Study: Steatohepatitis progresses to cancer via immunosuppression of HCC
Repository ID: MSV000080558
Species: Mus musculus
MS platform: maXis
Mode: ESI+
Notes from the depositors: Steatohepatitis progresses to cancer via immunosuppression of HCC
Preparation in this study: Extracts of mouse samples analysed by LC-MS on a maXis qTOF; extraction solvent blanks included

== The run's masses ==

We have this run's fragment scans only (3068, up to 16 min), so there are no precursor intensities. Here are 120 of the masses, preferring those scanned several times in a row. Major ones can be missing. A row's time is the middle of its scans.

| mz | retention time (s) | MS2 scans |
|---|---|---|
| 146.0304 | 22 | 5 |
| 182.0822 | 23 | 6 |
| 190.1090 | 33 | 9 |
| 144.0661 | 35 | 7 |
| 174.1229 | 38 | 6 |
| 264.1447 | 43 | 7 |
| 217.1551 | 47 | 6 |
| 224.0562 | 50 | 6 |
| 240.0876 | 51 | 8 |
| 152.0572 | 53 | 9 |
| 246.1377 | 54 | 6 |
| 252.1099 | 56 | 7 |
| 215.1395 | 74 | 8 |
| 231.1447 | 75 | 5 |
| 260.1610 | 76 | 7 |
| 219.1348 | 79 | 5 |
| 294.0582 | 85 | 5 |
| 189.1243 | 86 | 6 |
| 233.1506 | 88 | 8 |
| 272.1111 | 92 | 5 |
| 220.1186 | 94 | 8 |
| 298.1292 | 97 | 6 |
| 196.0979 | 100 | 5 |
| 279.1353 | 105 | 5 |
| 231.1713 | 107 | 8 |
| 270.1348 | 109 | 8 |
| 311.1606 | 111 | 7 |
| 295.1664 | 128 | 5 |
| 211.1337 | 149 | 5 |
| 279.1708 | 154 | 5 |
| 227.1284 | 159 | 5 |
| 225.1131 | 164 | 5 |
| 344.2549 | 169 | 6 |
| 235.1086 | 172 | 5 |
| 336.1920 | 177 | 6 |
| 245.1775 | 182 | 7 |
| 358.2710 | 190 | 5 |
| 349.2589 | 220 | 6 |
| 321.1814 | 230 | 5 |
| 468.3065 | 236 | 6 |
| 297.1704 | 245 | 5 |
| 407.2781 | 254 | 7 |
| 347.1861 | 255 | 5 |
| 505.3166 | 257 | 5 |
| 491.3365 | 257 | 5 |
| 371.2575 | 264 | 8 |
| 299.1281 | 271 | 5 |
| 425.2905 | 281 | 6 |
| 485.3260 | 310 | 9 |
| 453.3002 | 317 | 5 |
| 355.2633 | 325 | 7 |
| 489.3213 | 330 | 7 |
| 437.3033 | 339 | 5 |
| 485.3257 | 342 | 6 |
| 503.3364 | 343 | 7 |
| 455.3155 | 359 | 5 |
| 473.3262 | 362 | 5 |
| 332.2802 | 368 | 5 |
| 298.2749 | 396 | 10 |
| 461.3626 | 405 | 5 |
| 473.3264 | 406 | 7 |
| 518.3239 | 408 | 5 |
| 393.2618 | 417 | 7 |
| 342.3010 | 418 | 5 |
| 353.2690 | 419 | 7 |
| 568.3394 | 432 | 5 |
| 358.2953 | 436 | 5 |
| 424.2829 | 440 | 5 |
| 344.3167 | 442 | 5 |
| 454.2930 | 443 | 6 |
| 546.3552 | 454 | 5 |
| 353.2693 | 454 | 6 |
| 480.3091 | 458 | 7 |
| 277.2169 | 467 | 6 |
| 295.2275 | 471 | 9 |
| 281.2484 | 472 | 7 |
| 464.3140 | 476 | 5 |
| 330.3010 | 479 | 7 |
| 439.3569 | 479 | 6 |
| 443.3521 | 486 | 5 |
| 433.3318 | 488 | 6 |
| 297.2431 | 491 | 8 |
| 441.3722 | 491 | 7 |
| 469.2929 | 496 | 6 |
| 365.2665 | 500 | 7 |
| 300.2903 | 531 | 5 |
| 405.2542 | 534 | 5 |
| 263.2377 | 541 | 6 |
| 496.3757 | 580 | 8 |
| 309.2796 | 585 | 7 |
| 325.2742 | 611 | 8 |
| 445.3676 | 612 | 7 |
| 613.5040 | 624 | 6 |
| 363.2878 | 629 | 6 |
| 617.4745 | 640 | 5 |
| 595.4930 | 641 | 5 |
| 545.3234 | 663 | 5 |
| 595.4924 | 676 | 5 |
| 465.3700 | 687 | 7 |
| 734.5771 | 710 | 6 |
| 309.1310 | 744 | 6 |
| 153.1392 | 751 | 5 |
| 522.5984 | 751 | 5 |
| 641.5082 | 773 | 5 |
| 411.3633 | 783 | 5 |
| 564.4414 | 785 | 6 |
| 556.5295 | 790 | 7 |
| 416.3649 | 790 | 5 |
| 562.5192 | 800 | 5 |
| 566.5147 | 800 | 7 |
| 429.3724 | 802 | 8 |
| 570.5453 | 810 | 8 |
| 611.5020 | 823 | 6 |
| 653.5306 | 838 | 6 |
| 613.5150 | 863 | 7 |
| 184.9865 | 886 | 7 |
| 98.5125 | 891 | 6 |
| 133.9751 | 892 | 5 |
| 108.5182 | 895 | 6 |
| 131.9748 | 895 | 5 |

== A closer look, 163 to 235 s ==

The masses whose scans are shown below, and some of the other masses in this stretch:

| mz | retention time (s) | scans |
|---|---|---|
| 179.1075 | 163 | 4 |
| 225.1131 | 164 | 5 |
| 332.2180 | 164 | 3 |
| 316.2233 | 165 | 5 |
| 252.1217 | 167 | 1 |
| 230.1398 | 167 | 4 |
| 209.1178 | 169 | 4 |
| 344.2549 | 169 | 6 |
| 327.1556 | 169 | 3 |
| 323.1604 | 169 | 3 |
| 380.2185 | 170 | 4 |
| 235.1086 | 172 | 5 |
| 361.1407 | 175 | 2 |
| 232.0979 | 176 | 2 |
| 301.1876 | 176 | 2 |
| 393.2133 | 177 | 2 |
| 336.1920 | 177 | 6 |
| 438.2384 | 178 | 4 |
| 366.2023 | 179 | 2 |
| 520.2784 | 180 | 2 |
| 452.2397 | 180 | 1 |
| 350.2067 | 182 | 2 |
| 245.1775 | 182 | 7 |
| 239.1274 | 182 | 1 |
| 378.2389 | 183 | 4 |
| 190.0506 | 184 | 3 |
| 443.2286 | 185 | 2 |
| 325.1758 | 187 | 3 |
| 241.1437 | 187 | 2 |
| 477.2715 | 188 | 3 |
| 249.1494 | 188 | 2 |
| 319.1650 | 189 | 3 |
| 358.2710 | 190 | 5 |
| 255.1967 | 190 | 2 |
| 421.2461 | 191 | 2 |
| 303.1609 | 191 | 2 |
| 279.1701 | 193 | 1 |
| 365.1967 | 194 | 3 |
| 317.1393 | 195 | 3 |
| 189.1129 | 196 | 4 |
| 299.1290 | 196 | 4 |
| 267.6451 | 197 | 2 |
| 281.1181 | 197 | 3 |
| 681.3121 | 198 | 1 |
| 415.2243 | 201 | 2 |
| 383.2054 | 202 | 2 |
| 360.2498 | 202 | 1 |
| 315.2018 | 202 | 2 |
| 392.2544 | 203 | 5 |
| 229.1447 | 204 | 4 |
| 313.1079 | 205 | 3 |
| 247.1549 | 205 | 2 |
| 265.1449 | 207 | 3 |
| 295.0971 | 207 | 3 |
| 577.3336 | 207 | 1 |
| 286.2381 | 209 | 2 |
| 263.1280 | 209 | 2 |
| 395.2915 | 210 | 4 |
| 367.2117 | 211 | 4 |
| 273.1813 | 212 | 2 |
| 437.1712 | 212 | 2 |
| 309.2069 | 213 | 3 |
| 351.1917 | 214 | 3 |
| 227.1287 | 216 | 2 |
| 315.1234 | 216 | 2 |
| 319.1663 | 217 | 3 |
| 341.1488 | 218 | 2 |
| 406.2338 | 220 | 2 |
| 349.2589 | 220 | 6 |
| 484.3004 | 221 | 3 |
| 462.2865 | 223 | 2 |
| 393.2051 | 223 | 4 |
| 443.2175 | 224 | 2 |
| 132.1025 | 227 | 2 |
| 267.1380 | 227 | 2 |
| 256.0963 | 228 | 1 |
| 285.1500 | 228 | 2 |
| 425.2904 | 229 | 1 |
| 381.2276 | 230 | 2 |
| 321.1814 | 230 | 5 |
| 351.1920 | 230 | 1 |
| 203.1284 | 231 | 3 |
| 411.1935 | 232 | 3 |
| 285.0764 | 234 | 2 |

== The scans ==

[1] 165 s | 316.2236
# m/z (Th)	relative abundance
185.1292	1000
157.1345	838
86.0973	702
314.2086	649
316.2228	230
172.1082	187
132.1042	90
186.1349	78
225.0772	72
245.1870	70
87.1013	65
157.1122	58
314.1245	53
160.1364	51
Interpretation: Ion C15H30N3O4+, likely [M+H]+ of C15H29N3O4; structure open.
Fragment ions: 316.2228 C15H30N3O4+ precursor | 245.1870 C12H25N2O3+ | 185.1292 C9H17N2O2+ | 172.1082 C7H14N3O2+ | 157.1345 C8H17N2O+ | 86.0973 C5H12N+
Chance of each structure for C15H29N3O4 [M+H]+: Ala-Leu-Leu, CC(C)CC(NC(=O)C(CC(C)C)NC(=O)C(C)N)C(=O)O (0.06) | Ala-Ile-Ile, CCC(C)C(NC(=O)C(NC(=O)C(C)N)C(C)CC)C(=O)O (0.04) | Ala-Leu-Ile, CCC(C)C(NC(=O)C(CC(C)C)NC(=O)C(C)N)C(=O)O (0.03) | Ala-Ile-Leu, CCC(C)C(NC(=O)C(C)N)C(=O)NC(CC(C)C)C(=O)O (0.03) | none of these (0.84)

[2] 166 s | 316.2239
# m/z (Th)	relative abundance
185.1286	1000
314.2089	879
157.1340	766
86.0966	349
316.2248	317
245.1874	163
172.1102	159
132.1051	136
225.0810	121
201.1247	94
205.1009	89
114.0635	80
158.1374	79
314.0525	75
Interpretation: Ion C15H30N3O4+, likely [M+H]+ of C15H29N3O4; structure open.
Fragment ions: 316.2248 C15H30N3O4+ precursor | 245.1874 C12H25N2O3+ | 201.1247 C9H17N2O3+ | 185.1286 C9H17N2O2+ | 157.1340 C8H17N2O+ | 86.0966 C5H12N+
Chance of each structure for C15H29N3O4 [M+H]+: Ala-Leu-Leu, CC(C)CC(NC(=O)C(CC(C)C)NC(=O)C(C)N)C(=O)O (0.06) | Ala-Ile-Ile, CCC(C)C(NC(=O)C(NC(=O)C(C)N)C(C)CC)C(=O)O (0.04) | Ala-Leu-Ile, CCC(C)C(NC(=O)C(CC(C)C)NC(=O)C(C)N)C(=O)O (0.03) | Ala-Ile-Leu, CCC(C)C(NC(=O)C(C)N)C(=O)NC(CC(C)C)C(=O)O (0.03) | none of these (0.84)

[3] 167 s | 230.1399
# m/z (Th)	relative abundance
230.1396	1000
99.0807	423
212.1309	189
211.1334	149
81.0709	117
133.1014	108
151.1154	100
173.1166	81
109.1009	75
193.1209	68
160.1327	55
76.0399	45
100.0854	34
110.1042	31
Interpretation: The ion is C11H20NO4+.
Fragment ions: 230.1396 C11H20NO4+ precursor | 173.1166 C9H17O3+ | 160.1327 C8H18NO2+ | 133.1014 C10H13+ | 109.1009 C8H13+ | 99.0807 C6H11O+ | 81.0709 C6H9+ | 76.0399 C2H6NO2+

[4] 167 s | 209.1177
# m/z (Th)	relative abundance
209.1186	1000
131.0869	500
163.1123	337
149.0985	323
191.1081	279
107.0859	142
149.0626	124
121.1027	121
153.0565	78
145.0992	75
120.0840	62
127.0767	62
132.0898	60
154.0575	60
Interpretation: The ion is C12H17O3+.
Fragment ions: 209.1186 C12H17O3+ precursor | 191.1081 C12H15O2+ | 163.1123 C11H15O+ | 131.0869 C10H11+ | 127.0767 C7H11O2+ | 121.1027 C9H13+ | 107.0859 C8H11+

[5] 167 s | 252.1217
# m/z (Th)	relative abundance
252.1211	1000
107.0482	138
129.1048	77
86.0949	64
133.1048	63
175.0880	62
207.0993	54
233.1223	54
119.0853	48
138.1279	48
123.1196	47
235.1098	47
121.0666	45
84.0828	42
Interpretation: The ion is C11H19NNaO4+. Another ion of the same compound would help confirm this.

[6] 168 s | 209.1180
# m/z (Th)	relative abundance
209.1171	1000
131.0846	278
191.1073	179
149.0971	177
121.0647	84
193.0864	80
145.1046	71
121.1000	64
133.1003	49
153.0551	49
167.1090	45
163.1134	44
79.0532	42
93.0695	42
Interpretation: The ion is C12H17O3+.
Fragment ions: 209.1171 C12H17O3+ precursor | 193.0864 C11H13O3+ | 191.1073 C12H15O2+ | 163.1134 C11H15O+ | 153.0551 C8H9O3+ | 149.0971 C10H13O+ | 133.1003 C10H13+ | 131.0846 C10H11+ | 121.0647 C8H9O+ | 93.0695 C7H9+ | 79.0532 C6H7+

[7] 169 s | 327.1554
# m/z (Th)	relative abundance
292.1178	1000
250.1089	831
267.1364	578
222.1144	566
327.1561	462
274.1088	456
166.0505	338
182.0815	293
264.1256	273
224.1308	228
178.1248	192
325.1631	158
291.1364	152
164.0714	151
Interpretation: Best ion formula, uncertain: C15H23N2O6+.
Fragment ions: 327.1561 C15H23N2O6+ precursor | 292.1178 C15H18NO5+ | 291.1364 C15H19N2O4+ | 274.1088 C15H16NO4+ | 267.1364 C13H19N2O4+ | 264.1256 C14H18NO4+ | 250.1089 C13H16NO4+ | 222.1144 C12H16NO3+ | 182.0815 C9H12NO3+ | 166.0505 C8H8NO3+ | 164.0714 C9H10NO2+

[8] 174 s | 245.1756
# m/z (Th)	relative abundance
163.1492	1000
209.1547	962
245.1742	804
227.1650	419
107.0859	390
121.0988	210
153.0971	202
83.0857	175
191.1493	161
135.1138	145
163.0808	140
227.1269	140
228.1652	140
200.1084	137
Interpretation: The ion is C13H25O4+.
Fragment ions: 245.1742 C13H25O4+ precursor | 227.1650 C13H23O3+ | 209.1547 C13H21O2+ | 163.1492 C12H19+ | 107.0859 C8H11+ | 83.0857 C6H11+
Chance of each structure for C13H24O4 [M+H]+: SCB1, CC(C)CCCCC(O)C1C(=O)OCC1CO (0.10) | SCB2, CCCCCCCC(O)C1C(=O)OCC1CO (0.06) | CC(=O)CCCCCCCCC(O)CC(=O)O (in silico) (0.04) | none of these (0.80)

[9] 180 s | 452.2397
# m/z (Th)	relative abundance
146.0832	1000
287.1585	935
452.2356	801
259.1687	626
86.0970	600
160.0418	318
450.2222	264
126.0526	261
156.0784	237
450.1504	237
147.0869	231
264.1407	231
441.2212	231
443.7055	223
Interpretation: By mass alone: 86.0970 C5H12N+. Possible markers: 86.0970 (leucine or isoleucine immonium).

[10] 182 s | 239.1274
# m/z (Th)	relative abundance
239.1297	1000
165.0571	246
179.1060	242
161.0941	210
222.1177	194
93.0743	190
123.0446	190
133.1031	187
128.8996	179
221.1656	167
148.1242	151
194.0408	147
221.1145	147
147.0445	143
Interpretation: Best ion formula, uncertain: C13H19O4+. Some main peaks are unassigned, so the spectrum may be mixed.

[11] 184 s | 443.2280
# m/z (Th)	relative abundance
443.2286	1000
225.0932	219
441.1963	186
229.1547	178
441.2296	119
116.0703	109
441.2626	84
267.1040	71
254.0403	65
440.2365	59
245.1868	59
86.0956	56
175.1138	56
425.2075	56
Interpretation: By mass alone: 116.0703 C5H10NO2+, 86.0956 C5H12N+. Possible markers: 86.0956 (leucine or isoleucine immonium).

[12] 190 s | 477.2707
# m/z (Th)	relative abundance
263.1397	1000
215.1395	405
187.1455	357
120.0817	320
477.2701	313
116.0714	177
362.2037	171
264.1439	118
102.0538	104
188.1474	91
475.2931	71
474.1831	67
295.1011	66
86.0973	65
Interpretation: Ion C24H37N4O6+, likely [M+H]+ of C24H36N4O6; structure open. Class: Polypeptides.
Fragment ions: 477.2701 C24H37N4O6+ precursor | 263.1397 C14H19N2O3+ | 215.1395 C10H19N2O3+ | 187.1455 C9H19N2O2+ | 120.0817 C8H10N+ | 116.0714 C5H10NO2+ | 86.0973 C5H12N+
Chance of each structure for C24H36N4O6 [M+H]+: CCC(C)C(NC(=O)C(N)C(C)O)C(=O)NC(Cc1ccccc1)C(=O)N1CCCC1C(=O)O (in silico) (0.11) | CC(C)CC(NC(=O)C(N)C(C)O)C(=O)NC(Cc1ccccc1)C(=O)N1CCCC1C(=O)O (in silico) (0.06) | none of these (0.83)

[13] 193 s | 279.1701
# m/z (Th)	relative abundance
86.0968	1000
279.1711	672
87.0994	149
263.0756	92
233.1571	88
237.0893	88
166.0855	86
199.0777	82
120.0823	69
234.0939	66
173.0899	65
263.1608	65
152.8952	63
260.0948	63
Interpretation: Ion C15H23N2O3+, likely [M+H]+ of C15H22N2O3; structure open. Class: Carboxylic acids and derivatives.
Fragment ions: 279.1711 C15H23N2O3+ precursor | 166.0855 C9H12NO2+ | 120.0823 C8H10N+ | 86.0968 C5H12N+

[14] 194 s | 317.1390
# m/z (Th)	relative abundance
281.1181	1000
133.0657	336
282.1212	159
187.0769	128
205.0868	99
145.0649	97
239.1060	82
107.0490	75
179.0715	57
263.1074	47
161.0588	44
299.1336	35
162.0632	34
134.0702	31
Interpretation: Ion C18H21O5+, likely [M+H]+ of C18H20O5; structure open.
Fragment ions: 281.1181 C18H17O3+ | 263.1074 C18H15O2+ | 239.1060 C16H15O2+ | 205.0868 C12H13O3+ | 187.0769 C12H11O2+ | 179.0715 C10H11O3+ | 161.0588 C10H9O2+ | 145.0649 C10H9O+ | 133.0657 C9H9O+ | 107.0490 C7H7O+

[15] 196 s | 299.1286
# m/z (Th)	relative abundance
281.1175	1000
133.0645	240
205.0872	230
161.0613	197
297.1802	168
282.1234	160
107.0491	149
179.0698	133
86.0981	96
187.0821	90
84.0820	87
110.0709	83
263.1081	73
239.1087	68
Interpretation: Elutes with scan 14, and the two masses fit one molecule, C18H20O5, as [M+H]+ there and [M+H-H2O]+ here. So this ion is probably C18H19O4+.
Fragment ions: 281.1175 C18H17O3+ | 263.1081 C18H15O2+ | 239.1087 C16H15O2+ | 205.0872 C12H13O3+ | 179.0698 C10H11O3+ | 161.0613 C10H9O2+ | 133.0645 C9H9O+ | 107.0491 C7H7O+
Chance of each structure for C18H18O4 [M+H]+: Enterolactone, O=C1OCC(Cc2cccc(O)c2)C1Cc1cccc(O)c1 (0.25) | none of these (0.75)

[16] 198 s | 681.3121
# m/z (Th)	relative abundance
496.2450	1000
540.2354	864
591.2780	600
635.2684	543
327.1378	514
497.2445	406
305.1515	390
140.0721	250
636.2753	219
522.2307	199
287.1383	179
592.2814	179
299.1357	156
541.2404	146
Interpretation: Precursor loses C2H6O to 635.2684. By mass alone: 140.0721 C7H10NO2+.

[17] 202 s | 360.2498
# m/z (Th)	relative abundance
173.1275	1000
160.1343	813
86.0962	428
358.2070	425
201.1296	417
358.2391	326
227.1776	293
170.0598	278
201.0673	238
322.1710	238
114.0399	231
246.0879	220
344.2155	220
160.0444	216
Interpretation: Best ion formula, uncertain: C17H34N3O5+.

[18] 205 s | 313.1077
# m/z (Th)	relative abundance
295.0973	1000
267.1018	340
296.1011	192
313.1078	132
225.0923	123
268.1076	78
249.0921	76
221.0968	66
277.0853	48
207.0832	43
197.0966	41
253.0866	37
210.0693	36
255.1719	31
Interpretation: The ion is C18H17O5+.
Fragment ions: 313.1078 C18H17O5+ precursor | 295.0973 C18H15O4+ | 277.0853 C18H13O3+ | 267.1018 C17H15O3+ | 249.0921 C17H13O2+ | 225.0923 C15H13O2+ | 221.0968 C16H13O+ | 197.0966 C14H13O+

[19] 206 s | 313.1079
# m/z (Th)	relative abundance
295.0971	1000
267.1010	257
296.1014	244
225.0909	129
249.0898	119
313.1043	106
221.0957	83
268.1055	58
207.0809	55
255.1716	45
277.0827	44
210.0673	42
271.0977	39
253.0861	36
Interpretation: The ion is C18H17O5+.
Fragment ions: 313.1043 C18H17O5+ precursor | 295.0971 C18H15O4+ | 267.1010 C17H15O3+ | 249.0898 C17H13O2+ | 225.0909 C15H13O2+ | 221.0957 C16H13O+ | 207.0809 C15H11O+

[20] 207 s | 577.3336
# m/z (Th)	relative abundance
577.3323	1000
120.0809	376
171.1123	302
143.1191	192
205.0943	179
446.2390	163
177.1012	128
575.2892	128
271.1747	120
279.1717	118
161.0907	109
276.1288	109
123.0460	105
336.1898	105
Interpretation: By mass alone: 143.1191 C7H15N2O+, 120.0809 C8H10N+. Possible markers: 120.0809 (phenylalanine immonium).

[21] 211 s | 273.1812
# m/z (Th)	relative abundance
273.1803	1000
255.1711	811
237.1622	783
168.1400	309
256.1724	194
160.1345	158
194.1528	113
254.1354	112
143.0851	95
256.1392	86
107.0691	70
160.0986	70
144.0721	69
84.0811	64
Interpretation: Best ion formula, uncertain: C13H25N2O4+.
Fragment ions: 273.1803 C13H25N2O4+ precursor | 255.1711 C13H23N2O3+ | 237.1622 C13H21N2O2+ | 194.1528 C12H20NO+ | 168.1400 C10H18NO+ | 160.1345 C8H18NO2+ | 143.0851 C11H11+ | 84.0811 C5H10N+

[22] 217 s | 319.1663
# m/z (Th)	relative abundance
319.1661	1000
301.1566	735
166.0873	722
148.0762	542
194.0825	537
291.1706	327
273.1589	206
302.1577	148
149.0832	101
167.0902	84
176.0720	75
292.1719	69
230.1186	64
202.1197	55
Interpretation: Ion C17H23N2O4+, likely [M+H]+ of C17H22N2O4; structure open.
Fragment ions: 319.1661 C17H23N2O4+ precursor | 301.1566 C17H21N2O3+ | 291.1706 C16H23N2O3+ | 273.1589 C16H21N2O2+ | 230.1186 C14H16NO2+ | 194.0825 C10H12NO3+ | 176.0720 C10H10NO2+ | 166.0873 C9H12NO2+ | 148.0762 C9H10NO+

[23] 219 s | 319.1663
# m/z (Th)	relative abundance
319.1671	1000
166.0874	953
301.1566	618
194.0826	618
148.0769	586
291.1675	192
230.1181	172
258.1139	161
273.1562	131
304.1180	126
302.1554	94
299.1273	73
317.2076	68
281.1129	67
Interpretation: Ion C17H23N2O4+, likely [M+H]+ of C17H22N2O4; structure open.
Fragment ions: 319.1671 C17H23N2O4+ precursor | 301.1566 C17H21N2O3+ | 258.1139 C15H16NO3+ | 230.1181 C14H16NO2+ | 194.0826 C10H12NO3+ | 166.0874 C9H12NO2+ | 148.0769 C9H10NO+

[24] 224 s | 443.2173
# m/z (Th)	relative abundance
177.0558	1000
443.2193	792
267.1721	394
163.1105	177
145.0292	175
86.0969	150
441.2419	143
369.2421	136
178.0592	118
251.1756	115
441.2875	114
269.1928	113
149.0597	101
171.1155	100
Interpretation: Best ion formula, uncertain: C24H31N2O6+.
Fragment ions: 443.2193 C24H31N2O6+ precursor | 269.1928 C19H25O+ | 267.1721 C14H23N2O3+ | 251.1756 C14H23N2O2+ | 177.0558 C10H9O3+ | 149.0597 C9H9O2+ | 145.0292 C9H5O2+ | 86.0969 C5H12N+

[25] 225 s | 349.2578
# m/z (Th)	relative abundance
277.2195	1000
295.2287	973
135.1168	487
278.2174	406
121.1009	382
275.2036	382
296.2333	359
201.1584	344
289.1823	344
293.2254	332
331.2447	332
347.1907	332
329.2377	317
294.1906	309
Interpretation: Best ion formula, uncertain: C18H37O6+. Some main peaks are unassigned, so the spectrum may be mixed.

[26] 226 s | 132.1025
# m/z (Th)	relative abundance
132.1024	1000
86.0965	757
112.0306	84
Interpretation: Ion C6H14NO2+, likely [M+H]+ of C6H13NO2; structure open. Class: Carboxylic acids and derivatives.
Fragment ions: 132.1024 C6H14NO2+ precursor | 86.0965 C5H12N+
Chance of each structure for C6H13NO2 [M+H]+: Leucine, CC(C)CC(N)C(=O)O (0.45) | Isoleucine, CCC(C)C(N)C(=O)O (0.09) | none of these (0.46)

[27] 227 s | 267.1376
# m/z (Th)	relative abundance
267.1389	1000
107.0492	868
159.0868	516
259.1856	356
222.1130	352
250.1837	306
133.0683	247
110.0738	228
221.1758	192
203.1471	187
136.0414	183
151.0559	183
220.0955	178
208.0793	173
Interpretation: Not annotated.

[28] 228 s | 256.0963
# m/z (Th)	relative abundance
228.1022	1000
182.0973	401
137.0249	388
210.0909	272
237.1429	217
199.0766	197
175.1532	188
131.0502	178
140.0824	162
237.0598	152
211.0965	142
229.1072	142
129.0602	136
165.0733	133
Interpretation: Ion C15H14NO3+, likely [M+H]+ of C15H13NO3; structure open.

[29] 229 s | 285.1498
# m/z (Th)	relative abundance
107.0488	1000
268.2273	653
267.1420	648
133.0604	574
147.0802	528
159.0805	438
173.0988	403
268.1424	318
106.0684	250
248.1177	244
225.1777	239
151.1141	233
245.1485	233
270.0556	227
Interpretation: The ion is C18H21O3+. Some main peaks are unassigned, so the spectrum may be mixed.

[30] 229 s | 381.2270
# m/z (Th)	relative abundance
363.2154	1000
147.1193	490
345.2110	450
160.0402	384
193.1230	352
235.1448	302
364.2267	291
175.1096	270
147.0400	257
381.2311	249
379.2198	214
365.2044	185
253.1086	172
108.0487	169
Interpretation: Best ion formula, uncertain: C21H33O6+. This scan alone may not settle the call. Some main peaks are unassigned, so the spectrum may be mixed.

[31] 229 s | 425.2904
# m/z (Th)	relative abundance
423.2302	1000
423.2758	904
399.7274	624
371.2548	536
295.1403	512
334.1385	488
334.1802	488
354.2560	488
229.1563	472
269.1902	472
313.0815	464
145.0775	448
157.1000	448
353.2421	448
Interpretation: The ion is C24H41O6+. This scan alone may not settle the call. Some main peaks are unassigned, so the spectrum may be mixed.

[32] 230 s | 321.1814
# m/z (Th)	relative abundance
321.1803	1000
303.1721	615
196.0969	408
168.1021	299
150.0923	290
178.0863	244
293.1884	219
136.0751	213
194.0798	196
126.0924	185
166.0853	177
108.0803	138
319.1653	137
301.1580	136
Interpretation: Ion C17H25N2O4+, likely [M+H]+ of C17H24N2O4; structure open.
Fragment ions: 321.1803 C17H25N2O4+ precursor | 303.1721 C17H23N2O3+ | 293.1884 C16H25N2O3+ | 196.0969 C10H14NO3+ | 178.0863 C10H12NO2+ | 168.1021 C9H14NO2+ | 166.0853 C9H12NO2+ | 150.0923 C9H12NO+ | 136.0751 C8H10NO+ | 126.0924 C7H12NO+ | 108.0803 C7H10N+

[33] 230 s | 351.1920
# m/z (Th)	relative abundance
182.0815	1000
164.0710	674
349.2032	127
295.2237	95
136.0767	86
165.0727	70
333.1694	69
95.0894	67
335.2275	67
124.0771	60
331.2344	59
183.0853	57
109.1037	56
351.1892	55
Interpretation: Ion C18H27N2O5+, likely [M+H]+ of C18H26N2O5; structure open. This scan alone may not settle the call.
Fragment ions: 351.1892 C18H27N2O5+ precursor | 182.0815 C9H12NO3+ | 164.0710 C9H10NO2+ | 136.0767 C8H10NO+ | 124.0771 C7H10NO+

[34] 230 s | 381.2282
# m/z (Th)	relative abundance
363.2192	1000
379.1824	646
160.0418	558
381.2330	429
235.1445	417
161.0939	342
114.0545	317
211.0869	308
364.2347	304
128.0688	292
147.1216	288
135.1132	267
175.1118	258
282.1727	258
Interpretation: Precursor loses H2O to 363.2192.

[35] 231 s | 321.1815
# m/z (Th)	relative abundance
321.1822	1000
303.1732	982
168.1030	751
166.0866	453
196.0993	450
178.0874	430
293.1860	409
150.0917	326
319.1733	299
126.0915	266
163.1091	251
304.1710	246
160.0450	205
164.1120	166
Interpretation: Ion C17H25N2O4+, likely [M+H]+ of C17H24N2O4; structure open.
Fragment ions: 321.1822 C17H25N2O4+ precursor | 303.1732 C17H23N2O3+ | 293.1860 C16H25N2O3+ | 178.0874 C10H12NO2+ | 168.1030 C9H14NO2+ | 166.0866 C9H12NO2+ | 163.1091 C6H15N2O3+ | 150.0917 C9H12NO+ | 126.0915 C7H12NO+

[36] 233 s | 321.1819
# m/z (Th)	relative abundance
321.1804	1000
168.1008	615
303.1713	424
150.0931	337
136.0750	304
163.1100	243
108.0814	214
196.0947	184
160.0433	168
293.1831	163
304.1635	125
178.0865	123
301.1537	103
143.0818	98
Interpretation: Best ion formula, uncertain: C17H25N2O4+.

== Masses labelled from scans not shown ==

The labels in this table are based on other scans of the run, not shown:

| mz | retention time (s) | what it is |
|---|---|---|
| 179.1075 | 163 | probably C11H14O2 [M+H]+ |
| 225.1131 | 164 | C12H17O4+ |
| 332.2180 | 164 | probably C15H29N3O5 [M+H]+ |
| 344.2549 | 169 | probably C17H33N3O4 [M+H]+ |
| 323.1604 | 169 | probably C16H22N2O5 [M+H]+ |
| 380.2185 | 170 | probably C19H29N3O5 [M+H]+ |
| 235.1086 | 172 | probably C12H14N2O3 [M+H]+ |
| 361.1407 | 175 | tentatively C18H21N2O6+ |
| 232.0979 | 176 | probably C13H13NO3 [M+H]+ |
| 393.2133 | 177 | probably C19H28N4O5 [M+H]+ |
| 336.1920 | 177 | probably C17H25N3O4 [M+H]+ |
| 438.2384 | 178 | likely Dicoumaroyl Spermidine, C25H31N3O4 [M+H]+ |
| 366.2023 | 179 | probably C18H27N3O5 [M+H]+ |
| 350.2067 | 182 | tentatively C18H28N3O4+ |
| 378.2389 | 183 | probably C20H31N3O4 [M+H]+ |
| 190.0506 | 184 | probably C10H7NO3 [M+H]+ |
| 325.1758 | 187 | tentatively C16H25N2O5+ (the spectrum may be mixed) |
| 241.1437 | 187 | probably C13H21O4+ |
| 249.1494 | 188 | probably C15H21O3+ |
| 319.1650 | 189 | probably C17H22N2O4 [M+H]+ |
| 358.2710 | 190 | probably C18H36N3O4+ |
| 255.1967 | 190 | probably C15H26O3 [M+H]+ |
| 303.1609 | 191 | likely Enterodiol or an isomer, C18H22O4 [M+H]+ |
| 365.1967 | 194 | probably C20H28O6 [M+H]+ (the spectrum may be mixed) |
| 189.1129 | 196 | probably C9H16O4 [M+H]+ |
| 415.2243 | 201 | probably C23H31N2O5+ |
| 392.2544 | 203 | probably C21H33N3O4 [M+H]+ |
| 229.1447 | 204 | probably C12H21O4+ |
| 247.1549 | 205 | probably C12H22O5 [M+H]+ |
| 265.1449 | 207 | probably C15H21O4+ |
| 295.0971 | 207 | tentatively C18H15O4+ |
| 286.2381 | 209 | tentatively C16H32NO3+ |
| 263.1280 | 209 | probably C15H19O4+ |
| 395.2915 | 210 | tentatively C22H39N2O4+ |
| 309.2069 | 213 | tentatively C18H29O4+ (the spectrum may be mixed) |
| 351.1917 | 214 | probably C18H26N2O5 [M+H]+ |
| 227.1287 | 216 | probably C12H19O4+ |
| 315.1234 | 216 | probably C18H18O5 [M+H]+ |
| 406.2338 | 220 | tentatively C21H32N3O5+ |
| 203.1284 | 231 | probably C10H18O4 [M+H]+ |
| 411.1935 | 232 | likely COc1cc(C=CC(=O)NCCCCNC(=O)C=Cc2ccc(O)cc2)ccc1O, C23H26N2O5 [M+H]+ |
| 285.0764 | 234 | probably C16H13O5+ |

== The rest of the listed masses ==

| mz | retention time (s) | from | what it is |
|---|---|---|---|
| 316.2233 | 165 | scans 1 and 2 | probably C15H29N3O4 [M+H]+ |
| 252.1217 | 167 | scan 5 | probably C11H19NNaO4+ |
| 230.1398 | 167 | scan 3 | C11H20NO4+ |
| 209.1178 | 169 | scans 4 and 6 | C12H17O3+ |
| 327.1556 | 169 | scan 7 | tentatively C15H23N2O6+ |
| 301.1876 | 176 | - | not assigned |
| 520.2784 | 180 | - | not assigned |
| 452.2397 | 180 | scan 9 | not assigned |
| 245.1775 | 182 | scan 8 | C13H25O4+ |
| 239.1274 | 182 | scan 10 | tentatively C13H19O4+ (the spectrum may be mixed) |
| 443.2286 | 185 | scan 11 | not assigned |
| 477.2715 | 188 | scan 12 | probably C24H36N4O6 [M+H]+ |
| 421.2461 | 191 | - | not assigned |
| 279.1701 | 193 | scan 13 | probably C15H22N2O3 [M+H]+ |
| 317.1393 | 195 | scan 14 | probably C18H20O5 [M+H]+ |
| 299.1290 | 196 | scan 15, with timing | probably [M+H-H2O]+ of the molecule that gives 317.1393 (C18H20O5) |
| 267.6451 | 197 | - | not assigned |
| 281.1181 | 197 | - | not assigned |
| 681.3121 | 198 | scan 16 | not assigned |
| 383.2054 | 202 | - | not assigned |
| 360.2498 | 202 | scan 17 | tentatively C17H34N3O5+ |
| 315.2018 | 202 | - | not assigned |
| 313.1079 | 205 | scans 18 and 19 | C18H17O5+ |
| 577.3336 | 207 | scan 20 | not assigned |
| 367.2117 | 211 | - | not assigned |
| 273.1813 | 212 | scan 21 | tentatively C13H25N2O4+ |
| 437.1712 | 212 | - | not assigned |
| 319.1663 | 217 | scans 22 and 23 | probably C17H22N2O4 [M+H]+ |
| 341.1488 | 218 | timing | probably [M+Na]+ of the molecule that gives 319.1663 (C17H22N2O4) |
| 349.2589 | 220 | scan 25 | tentatively C18H37O6+ (the spectrum may be mixed) |
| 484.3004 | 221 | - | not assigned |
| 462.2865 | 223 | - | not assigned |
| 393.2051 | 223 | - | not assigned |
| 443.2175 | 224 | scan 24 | tentatively C24H31N2O6+ |
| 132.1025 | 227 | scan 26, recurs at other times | probably C6H13NO2 [M+H]+ (perhaps background, or a peak's tail) |
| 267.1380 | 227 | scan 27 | not assigned |
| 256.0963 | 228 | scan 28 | probably C15H13NO3 [M+H]+ |
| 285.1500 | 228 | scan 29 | probably C18H21O3+ (the spectrum may be mixed) |
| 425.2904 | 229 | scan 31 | probably C24H41O6+ (the spectrum may be mixed) |
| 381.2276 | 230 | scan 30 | tentatively C21H33O6+ (the spectrum may be mixed) |
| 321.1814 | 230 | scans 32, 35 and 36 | probably C17H24N2O4 [M+H]+ |
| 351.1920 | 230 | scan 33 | probably C18H26N2O5 [M+H]+ |

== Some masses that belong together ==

- At 195 s, 2 masses probably come from one molecule, C18H20O5: 317.1393 [M+H]+ and 299.1290 [M+H-H2O]+.
- At 217 s, 2 masses probably come from one molecule, C17H22N2O4: 319.1663 [M+H]+ and 341.1488 [M+Na]+.